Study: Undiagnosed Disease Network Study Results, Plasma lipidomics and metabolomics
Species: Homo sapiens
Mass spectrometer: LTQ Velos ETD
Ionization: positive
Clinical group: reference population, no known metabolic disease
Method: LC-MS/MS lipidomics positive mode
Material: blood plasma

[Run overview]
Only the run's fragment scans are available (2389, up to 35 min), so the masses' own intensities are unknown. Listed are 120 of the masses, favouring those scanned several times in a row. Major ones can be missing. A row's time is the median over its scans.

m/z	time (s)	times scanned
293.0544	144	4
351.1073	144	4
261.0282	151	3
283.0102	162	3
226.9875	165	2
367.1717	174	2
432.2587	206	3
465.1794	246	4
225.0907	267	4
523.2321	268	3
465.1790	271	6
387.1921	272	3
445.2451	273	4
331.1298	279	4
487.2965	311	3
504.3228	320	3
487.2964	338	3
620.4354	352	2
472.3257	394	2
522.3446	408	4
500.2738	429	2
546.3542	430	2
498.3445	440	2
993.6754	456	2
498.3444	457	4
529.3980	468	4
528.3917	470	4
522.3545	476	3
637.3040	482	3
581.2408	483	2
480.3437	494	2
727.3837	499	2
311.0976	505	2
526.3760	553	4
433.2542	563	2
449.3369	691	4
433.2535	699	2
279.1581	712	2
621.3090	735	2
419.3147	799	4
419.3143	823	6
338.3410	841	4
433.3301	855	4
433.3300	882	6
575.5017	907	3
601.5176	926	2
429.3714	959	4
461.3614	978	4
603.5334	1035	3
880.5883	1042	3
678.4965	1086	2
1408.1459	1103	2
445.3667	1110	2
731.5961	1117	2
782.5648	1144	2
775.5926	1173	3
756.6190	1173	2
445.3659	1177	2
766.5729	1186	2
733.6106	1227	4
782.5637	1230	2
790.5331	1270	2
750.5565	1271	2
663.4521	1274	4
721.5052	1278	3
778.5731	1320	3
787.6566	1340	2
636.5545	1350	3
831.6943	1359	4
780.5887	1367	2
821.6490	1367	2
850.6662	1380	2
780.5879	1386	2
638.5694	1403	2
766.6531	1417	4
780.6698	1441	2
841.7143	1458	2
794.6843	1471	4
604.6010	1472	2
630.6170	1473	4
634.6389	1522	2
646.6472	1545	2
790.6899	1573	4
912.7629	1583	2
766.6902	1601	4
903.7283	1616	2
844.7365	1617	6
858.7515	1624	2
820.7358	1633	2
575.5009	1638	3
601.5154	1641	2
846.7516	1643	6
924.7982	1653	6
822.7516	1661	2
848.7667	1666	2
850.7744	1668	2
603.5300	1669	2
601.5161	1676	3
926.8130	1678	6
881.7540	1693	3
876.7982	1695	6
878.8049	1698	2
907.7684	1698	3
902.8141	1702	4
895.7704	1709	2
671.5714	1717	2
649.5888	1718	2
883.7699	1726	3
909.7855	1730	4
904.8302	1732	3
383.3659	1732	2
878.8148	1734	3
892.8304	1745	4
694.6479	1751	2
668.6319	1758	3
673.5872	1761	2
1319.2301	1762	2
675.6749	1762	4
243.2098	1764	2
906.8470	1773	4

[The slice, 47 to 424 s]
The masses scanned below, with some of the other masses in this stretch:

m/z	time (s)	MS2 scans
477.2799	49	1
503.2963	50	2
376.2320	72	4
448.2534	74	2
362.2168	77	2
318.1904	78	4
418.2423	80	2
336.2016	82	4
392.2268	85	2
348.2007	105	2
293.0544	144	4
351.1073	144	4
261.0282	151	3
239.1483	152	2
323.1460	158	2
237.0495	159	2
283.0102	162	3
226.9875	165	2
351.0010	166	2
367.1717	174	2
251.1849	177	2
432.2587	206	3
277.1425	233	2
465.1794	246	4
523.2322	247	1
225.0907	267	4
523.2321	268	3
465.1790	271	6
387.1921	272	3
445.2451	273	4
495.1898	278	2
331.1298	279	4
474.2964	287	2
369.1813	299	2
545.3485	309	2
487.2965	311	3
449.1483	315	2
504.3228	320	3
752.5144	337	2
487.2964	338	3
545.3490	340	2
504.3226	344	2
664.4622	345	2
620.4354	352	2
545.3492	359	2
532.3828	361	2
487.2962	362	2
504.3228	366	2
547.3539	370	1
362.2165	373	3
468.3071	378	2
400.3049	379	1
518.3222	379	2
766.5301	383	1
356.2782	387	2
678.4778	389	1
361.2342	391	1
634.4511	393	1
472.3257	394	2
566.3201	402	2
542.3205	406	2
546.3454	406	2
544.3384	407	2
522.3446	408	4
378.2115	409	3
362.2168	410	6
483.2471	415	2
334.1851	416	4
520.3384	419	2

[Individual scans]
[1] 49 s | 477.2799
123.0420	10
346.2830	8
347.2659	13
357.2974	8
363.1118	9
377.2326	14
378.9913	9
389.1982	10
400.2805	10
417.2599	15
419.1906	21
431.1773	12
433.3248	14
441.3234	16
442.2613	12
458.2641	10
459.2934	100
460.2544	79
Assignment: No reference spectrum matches. No confident formula. Neutral losses: NH3 to 460.2544, C2H4O2 to 417.2599.

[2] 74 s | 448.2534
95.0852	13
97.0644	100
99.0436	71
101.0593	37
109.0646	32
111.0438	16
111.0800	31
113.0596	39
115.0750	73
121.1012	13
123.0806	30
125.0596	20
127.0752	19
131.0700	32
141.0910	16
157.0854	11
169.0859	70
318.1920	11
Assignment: Best ion formula, uncertain: C21H38NO9+.
Fragment ions: 318.1920: C15H28NO6+; 169.0859: C9H13O3+; 157.0854: C8H13O3+; 141.0910: C8H13O2+; 131.0700: C6H11O3+; 127.0752: C7H11O2+; 125.0596: C7H9O2+; 123.0806: C8H11O+; 121.1012: C9H13+; 115.0750: C6H11O2+; 113.0596: C6H9O2+; 111.0800: C7H11O+; 111.0438: C6H7O2+; 109.0646: C7H9O+; 101.0593: C5H9O2+; 99.0436: C5H7O2+; 97.0644: C6H9O+; 95.0852: C7H11+

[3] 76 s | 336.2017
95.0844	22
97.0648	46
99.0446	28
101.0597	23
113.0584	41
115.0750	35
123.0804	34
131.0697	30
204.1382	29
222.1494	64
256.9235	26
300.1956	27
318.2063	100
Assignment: Best ion formula, uncertain: C15H30NO7+. This ion alone may not settle the call.
Fragment ions: 222.1494: C13H20NO2+; 204.1382: C13H18NO+; 131.0697: C6H11O3+; 123.0804: C8H11O+; 115.0750: C6H11O2+; 101.0597: C5H9O2+; 99.0446: C5H7O2+; 97.0648: C6H9O+

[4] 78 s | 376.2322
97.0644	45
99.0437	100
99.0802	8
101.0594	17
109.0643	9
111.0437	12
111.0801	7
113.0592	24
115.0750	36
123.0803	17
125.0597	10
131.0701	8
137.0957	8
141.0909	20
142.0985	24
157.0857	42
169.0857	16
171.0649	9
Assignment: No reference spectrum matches. Candidate ion formulas, none certain: C18H34NO7+, score 0.89. Assuming C18H34NO7+: peaks explained: 171.0649 C8H11O4+, 169.0857 C9H13O3+, 157.0857 C8H13O3+, 141.0909 C8H13O2+, 137.0957 C9H13O+, 131.0701 C6H11O3+, 125.0597 C7H9O2+, 123.0803 C8H11O+, 115.0750 C6H11O2+, 113.0592 C6H9O2+, 111.0801 C7H11O+, 111.0437 C6H7O2+, 109.0643 C7H9O+, 101.0594 C5H9O2+, 99.0802 C6H11O+, 99.0437 C5H7O2+, 97.0644 C6H9O+.

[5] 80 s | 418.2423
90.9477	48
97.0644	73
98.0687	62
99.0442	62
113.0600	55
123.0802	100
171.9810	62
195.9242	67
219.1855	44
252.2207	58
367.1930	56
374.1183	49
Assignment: Best ion formula, uncertain: C20H36NO8+. Some main peaks are unassigned, so the spectrum may be mixed.

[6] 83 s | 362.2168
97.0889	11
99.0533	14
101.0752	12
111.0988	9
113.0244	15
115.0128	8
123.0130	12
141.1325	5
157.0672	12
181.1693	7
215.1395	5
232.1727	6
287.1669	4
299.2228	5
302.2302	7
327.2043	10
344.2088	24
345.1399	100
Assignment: The ion is C17H32NO7+. A better scan would help confirm this.

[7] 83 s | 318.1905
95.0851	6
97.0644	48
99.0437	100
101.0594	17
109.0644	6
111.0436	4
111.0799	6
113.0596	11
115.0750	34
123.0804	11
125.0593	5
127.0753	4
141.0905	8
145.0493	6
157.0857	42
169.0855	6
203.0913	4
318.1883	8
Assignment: Ion C15H28NO6+, likely [M+NH4]+ of C15H24O6; structure open.
Structure candidates for C15H24O6 [M+NH4]+, most likely first: CC=COC1C(C2COC(C)(C)O2)OC2OC(C)(C)OC21 (11%); something else (89%)
Fragment ions: 318.1883: C15H28NO6+ (precursor); 169.0855: C9H13O3+; 157.0857: C8H13O3+; 145.0493: C6H9O4+; 141.0905: C8H13O2+; 127.0753: C7H11O2+; 125.0593: C7H9O2+; 123.0804: C8H11O+; 115.0750: C6H11O2+; 113.0596: C6H9O2+; 111.0799: C7H11O+; 109.0644: C7H9O+; 101.0594: C5H9O2+; 99.0437: C5H7O2+; 97.0644: C6H9O+; 95.0851: C7H11+

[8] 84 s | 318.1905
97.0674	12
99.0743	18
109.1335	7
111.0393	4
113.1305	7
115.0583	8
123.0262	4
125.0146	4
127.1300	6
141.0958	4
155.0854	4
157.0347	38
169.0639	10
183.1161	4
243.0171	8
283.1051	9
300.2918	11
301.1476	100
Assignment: The ion is C15H28NO6+. A better scan would help confirm this. Some main peaks are unassigned, so the spectrum may be mixed.

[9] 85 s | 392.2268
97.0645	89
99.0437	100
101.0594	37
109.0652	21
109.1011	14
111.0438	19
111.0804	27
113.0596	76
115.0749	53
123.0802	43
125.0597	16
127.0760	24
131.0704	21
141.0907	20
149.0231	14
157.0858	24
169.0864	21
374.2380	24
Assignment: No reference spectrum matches. Candidate ion formulas, none certain: C18H34NO8+, score 0.69. Assuming C18H34NO8+: assigned ions: 169.0864 C9H13O3+, 157.0858 C8H13O3+, 149.0231 C8H5O3+, 141.0907 C8H13O2+, 131.0704 C6H11O3+, 127.0760 C7H11O2+, 125.0597 C7H9O2+, 123.0802 C8H11O+, 115.0749 C6H11O2+, 113.0596 C6H9O2+, 111.0804 C7H11O+, 111.0438 C6H7O2+, 109.1011 C8H13+, 109.0652 C7H9O+, 101.0594 C5H9O2+, 99.0437 C5H7O2+, 97.0645 C6H9O+.

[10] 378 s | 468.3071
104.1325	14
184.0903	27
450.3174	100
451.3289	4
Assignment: Best ion formula, uncertain: C22H47NO7P+. Some main peaks are unassigned, so the spectrum may be mixed.

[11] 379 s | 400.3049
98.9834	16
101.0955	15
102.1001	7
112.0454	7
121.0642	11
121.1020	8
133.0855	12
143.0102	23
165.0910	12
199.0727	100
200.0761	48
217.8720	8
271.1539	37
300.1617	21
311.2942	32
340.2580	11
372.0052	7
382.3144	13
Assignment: The ion is C22H42NO5+.

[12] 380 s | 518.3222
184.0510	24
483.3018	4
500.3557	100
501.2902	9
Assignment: The ion is C26H49NO7P+. A better scan would help confirm this. Some main peaks are unassigned, so the spectrum may be mixed.

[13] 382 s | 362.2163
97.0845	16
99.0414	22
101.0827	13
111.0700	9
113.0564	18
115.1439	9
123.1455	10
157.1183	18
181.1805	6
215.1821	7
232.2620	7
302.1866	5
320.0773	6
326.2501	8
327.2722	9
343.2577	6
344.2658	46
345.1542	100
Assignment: The ion is C17H32NO7+. A better scan would help confirm this.

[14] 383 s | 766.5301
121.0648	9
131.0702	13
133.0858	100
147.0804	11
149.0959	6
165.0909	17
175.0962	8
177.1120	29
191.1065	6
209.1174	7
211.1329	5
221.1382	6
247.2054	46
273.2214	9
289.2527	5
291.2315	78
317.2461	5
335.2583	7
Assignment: Tentatively CCCCCCCCCc1ccc(OCCOCCOCCOCCOCCOCCOCCOCCOCCOCCOCCOCCO)cc1 or a related isomer (C39H72O13, [M+NH4]+). Class: Phenol ethers.
Structure candidates for C39H72O13 [M+NH4]+, most likely first: CCCCCCCCCc1ccc(OCCOCCOCCOCCOCCOCCOCCOCCOCCOCCOCCOCCO)cc1 (36%); CCC(C)CCC(CC)c1ccc(OCCOCCOCCOCCOCCOCCOCCOCCOCCOCCOCCOCCO)cc1 (4%); CCCCCCC(C)(C)c1ccc(OCCOCCOCCOCCOCCOCCOCCOCCOCCOCCOCCOCCO)cc1 (3%); something else (57%)
Fragment ions: 335.2583: C21H35O3+; 317.2461: C21H33O2+; 291.2315: C19H31O2+; 289.2527: C20H33O+; 273.2214: C19H29O+; 247.2054: C17H27O+; 221.1382: C10H21O5+; 211.1329: C12H19O3+; 209.1174: C12H17O3+; 191.1065: C12H15O2+; 177.1120: C8H17O4+; 175.0962: C8H15O4+; 165.0909: C10H13O2+; 149.0959: C10H13O+; 147.0804: C10H11O+; 133.0858: C6H13O3+; 131.0702: C6H11O3+; 121.0648: C8H9O+

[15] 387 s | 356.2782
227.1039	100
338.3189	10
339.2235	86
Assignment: The ion is C20H38NO4+. A better scan would help confirm this. Some main peaks are unassigned, so the spectrum may be mixed.

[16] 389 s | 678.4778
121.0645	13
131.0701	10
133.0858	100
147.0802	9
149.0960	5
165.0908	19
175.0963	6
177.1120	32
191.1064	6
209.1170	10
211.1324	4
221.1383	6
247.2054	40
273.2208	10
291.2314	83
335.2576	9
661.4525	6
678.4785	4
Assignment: Tentatively CCCCCCCCCc1ccc(OCCOCCOCCOCCOCCOCCOCCOCCOCCOCCO)cc1 or a related isomer (C35H64O11, [M+NH4]+). Class: Phenol ethers.
Structure candidates for C35H64O11 [M+NH4]+, most likely first: CCCCCCCCCc1ccc(OCCOCCOCCOCCOCCOCCOCCOCCOCCOCCO)cc1 (34%); CC(C)CC(C)CC(C)c1ccc(OCCOCCOCCOCCOCCOCCOCCOCCOCCOCCO)cc1 (6%); CCC(C)CCC(CC)c1ccc(OCCOCCOCCOCCOCCOCCOCCOCCOCCOCCO)cc1 (6%); CCCCCCC(C)(C)c1ccc(OCCOCCOCCOCCOCCOCCOCCOCCOCCOCCO)cc1 (4%); CC(C)CCCCCCc1ccc(OCCOCCOCCOCCOCCOCCOCCOCCOCCOCCO)cc1 (3%); something else (47%)
Fragment ions: 678.4785: C35H68NO11+ (precursor); 661.4525: C35H65O11+; 335.2576: C21H35O3+; 291.2314: C19H31O2+; 273.2208: C19H29O+; 247.2054: C17H27O+; 221.1383: C10H21O5+; 211.1324: C12H19O3+; 209.1170: C12H17O3+; 191.1064: C12H15O2+; 177.1120: C8H17O4+; 175.0963: C8H15O4+; 165.0908: C10H13O2+; 149.0960: C10H13O+; 147.0802: C10H11O+; 133.0858: C6H13O3+; 131.0701: C6H11O3+; 121.0645: C8H9O+

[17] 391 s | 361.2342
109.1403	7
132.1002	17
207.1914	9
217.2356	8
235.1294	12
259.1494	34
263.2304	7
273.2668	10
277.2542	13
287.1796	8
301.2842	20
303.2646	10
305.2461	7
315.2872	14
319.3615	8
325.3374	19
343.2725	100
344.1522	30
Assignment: Best ion formula, uncertain: C20H34NaO4+. This ion alone may not settle the call.

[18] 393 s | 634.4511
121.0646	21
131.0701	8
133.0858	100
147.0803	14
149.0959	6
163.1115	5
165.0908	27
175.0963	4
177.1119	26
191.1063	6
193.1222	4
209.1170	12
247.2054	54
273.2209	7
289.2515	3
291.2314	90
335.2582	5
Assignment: [M+NH4]+ of C33H60O10; best candidate, uncertain: Nonoxynol-9, CCCCCCCCCc1ccc(OCCOCCOCCOCCOCCOCCOCCOCCOCCO)cc1. Class: Phenol ethers.
Structure candidates for C33H60O10 [M+NH4]+, most likely first: Nonoxynol-9, CCCCCCCCCc1ccc(OCCOCCOCCOCCOCCOCCOCCOCCOCCO)cc1 (52%); CCC(C)CCC(CC)c1ccc(OCCOCCOCCOCCOCCOCCOCCOCCOCCO)cc1 (7%); CCC(C)CC(C)(CC)c1ccc(OCCOCCOCCOCCOCCOCCOCCOCCOCCO)cc1 (6%); CCCCCCC(C)(C)c1ccc(OCCOCCOCCOCCOCCOCCOCCOCCOCCO)cc1 (5%); something else (30%)
Fragment ions: 335.2582: C21H35O3+; 291.2314: C19H31O2+; 273.2209: C19H29O+; 247.2054: C17H27O+; 209.1170: C12H17O3+; 191.1063: C12H15O2+; 177.1119: C8H17O4+; 165.0908: C10H13O2+; 163.1115: C11H15O+; 149.0959: C10H13O+; 147.0803: C10H11O+; 133.0858: C6H13O3+; 131.0701: C6H11O3+; 121.0646: C8H9O+

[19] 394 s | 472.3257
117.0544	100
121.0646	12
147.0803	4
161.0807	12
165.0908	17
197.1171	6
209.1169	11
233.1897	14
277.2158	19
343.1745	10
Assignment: Ion C25H46NO7+, likely [M+NH4]+ of C25H42O7; structure open. Class: Benzene and substituted derivatives.
Structure candidates for C25H42O7 [M+NH4]+, most likely first: COC(=O)COCCOCCOCCOCCOc1ccc(C(C)(C)CC(C)(C)C)cc1 (in silico) (21%); CCCCCCCCc1ccc(OCCOCCOCCOCCOCC(=O)OC)cc1 (4%); something else (75%)
Fragment ions: 343.1745: C17H27O7+; 277.2158: C18H29O2+; 233.1897: C16H25O+; 209.1169: C12H17O3+; 197.1171: C11H17O3+; 165.0908: C10H13O2+; 161.0807: C7H13O4+; 121.0646: C8H9O+; 117.0544: C5H9O3+

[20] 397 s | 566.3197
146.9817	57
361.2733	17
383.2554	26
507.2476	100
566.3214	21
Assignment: Likely the lipid LPC 20:4 (C28H50NO7P, [M+Na]+).
Fragment ions: 566.3214: C28H50NNaO7P+ (precursor); 507.2476: C25H41NaO7P+; 361.2733: C23H37O3+; 146.9817: C2H5NaO4P+

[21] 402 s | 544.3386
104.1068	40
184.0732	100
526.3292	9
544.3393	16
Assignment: Comes out with scan 20, and the two masses fit one molecule, C28H50NO7P, as [M+Na]+ there and [M+H]+ here. Level 3: LPC 20:4 | C28H50NO7P | [M+H]+.
Fragment ions: 544.3393: C28H51NO7P+ (precursor); 526.3292: C28H49NO6P+; 184.0732: C5H15NO4P+; 104.1068: C5H14NO+

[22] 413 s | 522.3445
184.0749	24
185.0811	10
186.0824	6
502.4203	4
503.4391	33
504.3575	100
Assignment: The ion is C26H51NO7P+. The selected precursor is its M+2 isotope peak.

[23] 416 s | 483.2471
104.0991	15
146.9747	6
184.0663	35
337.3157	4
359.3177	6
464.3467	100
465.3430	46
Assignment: Best ion formula, uncertain: C23H41NaO7P+. This ion alone may not settle the call.

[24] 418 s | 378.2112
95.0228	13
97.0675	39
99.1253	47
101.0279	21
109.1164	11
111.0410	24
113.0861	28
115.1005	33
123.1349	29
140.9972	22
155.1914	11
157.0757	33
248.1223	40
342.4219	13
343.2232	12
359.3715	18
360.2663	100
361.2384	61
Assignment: Best ion formula, uncertain: C17H32NO8+. A better scan would help confirm this.

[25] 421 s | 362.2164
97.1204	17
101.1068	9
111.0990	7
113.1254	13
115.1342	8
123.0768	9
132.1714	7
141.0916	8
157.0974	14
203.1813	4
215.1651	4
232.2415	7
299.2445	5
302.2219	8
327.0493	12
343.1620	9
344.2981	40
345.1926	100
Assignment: The ion is C17H32NO7+. A better scan would help confirm this.

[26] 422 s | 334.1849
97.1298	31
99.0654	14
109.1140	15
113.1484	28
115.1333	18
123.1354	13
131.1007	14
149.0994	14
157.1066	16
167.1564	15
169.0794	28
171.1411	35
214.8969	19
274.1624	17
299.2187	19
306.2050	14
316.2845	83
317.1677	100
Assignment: The ion is C15H28NO7+. A better scan would help confirm this.

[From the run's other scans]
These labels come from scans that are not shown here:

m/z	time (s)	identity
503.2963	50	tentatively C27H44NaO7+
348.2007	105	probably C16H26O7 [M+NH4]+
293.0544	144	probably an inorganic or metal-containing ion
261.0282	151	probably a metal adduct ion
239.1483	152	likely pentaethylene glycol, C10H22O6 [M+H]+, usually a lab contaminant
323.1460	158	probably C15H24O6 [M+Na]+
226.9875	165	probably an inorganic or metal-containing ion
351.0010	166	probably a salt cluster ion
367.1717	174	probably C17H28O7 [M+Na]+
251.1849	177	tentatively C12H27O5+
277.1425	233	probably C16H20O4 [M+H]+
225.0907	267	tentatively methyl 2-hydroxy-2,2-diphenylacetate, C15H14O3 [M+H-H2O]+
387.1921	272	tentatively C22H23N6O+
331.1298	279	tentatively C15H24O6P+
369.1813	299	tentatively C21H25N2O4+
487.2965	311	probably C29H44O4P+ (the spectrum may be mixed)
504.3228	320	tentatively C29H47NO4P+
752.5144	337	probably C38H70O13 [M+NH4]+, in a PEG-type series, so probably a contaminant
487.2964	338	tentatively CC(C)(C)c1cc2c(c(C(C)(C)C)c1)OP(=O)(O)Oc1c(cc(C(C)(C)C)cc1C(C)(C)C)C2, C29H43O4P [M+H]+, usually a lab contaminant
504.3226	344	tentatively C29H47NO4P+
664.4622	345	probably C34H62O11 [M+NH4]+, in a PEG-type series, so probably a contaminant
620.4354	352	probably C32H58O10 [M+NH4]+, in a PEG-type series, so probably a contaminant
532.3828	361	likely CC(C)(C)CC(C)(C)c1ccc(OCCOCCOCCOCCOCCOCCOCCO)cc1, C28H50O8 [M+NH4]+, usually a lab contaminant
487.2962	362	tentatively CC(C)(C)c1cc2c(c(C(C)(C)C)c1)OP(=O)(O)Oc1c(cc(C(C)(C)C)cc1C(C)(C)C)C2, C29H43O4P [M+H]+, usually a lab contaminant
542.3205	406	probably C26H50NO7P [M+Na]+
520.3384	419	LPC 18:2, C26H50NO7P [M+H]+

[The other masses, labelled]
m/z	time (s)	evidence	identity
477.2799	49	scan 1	not assigned
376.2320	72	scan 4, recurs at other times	not assigned (perhaps background, or a peak's tail)
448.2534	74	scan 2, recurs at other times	tentatively C21H38NO9+ (perhaps background, or a peak's tail)
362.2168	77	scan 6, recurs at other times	probably C17H32NO7+ (perhaps background, or a peak's tail)
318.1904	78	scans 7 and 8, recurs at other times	probably C15H24O6 [M+NH4]+ (perhaps background, or a peak's tail)
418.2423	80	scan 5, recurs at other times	tentatively C20H36NO8+ (the spectrum may be mixed) (perhaps background, or a peak's tail)
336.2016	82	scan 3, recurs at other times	tentatively C15H30NO7+ (perhaps background, or a peak's tail)
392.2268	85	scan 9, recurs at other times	not assigned (perhaps background, or a peak's tail)
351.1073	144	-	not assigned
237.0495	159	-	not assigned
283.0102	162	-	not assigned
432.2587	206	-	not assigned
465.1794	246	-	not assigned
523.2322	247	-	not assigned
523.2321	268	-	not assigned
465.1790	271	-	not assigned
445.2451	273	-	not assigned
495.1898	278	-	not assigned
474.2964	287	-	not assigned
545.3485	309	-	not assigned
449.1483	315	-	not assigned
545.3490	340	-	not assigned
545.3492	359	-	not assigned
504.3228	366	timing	probably [M+NH4]+ of the molecule that gives 487.2962 (C29H43O4P), usually a lab contaminant
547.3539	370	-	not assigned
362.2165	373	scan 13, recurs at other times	probably C17H32NO7+ (perhaps background, or a peak's tail)
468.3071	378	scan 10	tentatively C22H47NO7P+ (the spectrum may be mixed)
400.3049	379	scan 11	probably C22H42NO5+, in a PEG-type series, so probably a contaminant
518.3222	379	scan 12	probably C26H49NO7P+ (the spectrum may be mixed)
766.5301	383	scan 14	tentatively CCCCCCCCCc1ccc(OCCOCCOCCOCCOCCOCCOCCOCCOCCOCCOCCOCCO)cc1 or an isomer, C39H72O13 [M+NH4]+, usually a lab contaminant
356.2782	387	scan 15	probably C20H38NO4+ (the spectrum may be mixed), in a PEG-type series, so probably a contaminant
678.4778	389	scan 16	tentatively CCCCCCCCCc1ccc(OCCOCCOCCOCCOCCOCCOCCOCCOCCOCCO)cc1 or an isomer, C35H64O11 [M+NH4]+, usually a lab contaminant
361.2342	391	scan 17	tentatively C20H34NaO4+
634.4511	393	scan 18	tentatively Nonoxynol-9, C33H60O10 [M+NH4]+, usually a lab contaminant
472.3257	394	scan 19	probably C25H42O7 [M+NH4]+
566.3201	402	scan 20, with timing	probably [M+Na]+ of the molecule that gives 544.3384 (LPC 20:4)
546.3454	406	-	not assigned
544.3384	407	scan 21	LPC 20:4, C28H50NO7P [M+H]+
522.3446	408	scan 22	perhaps an isotope peak of C26H51NO7P+
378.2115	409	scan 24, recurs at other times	tentatively C17H32NO8+ (perhaps background, or a peak's tail)
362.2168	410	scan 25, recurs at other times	probably C17H32NO7+ (perhaps background, or a peak's tail)
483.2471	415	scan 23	tentatively C23H41NaO7P+
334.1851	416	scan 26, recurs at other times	probably C15H28NO7+ (perhaps background, or a peak's tail)

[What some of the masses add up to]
- At 362 s, 2 masses probably come from one molecule, tentatively CC(C)(C)c1cc2c(c(C(C)(C)C)c1)OP(=O)(O)Oc1c(cc(C(C)(C)C)cc1C(C)(C)C)C2 (C29H43O4P), usually a lab contaminant: 487.2962 [M+H]+ and 504.3228 [M+NH4]+.
- At 407 s, 2 masses probably come from one molecule, LPC 20:4 (C28H50NO7P): 544.3384 [M+H]+ and 566.3201 [M+Na]+.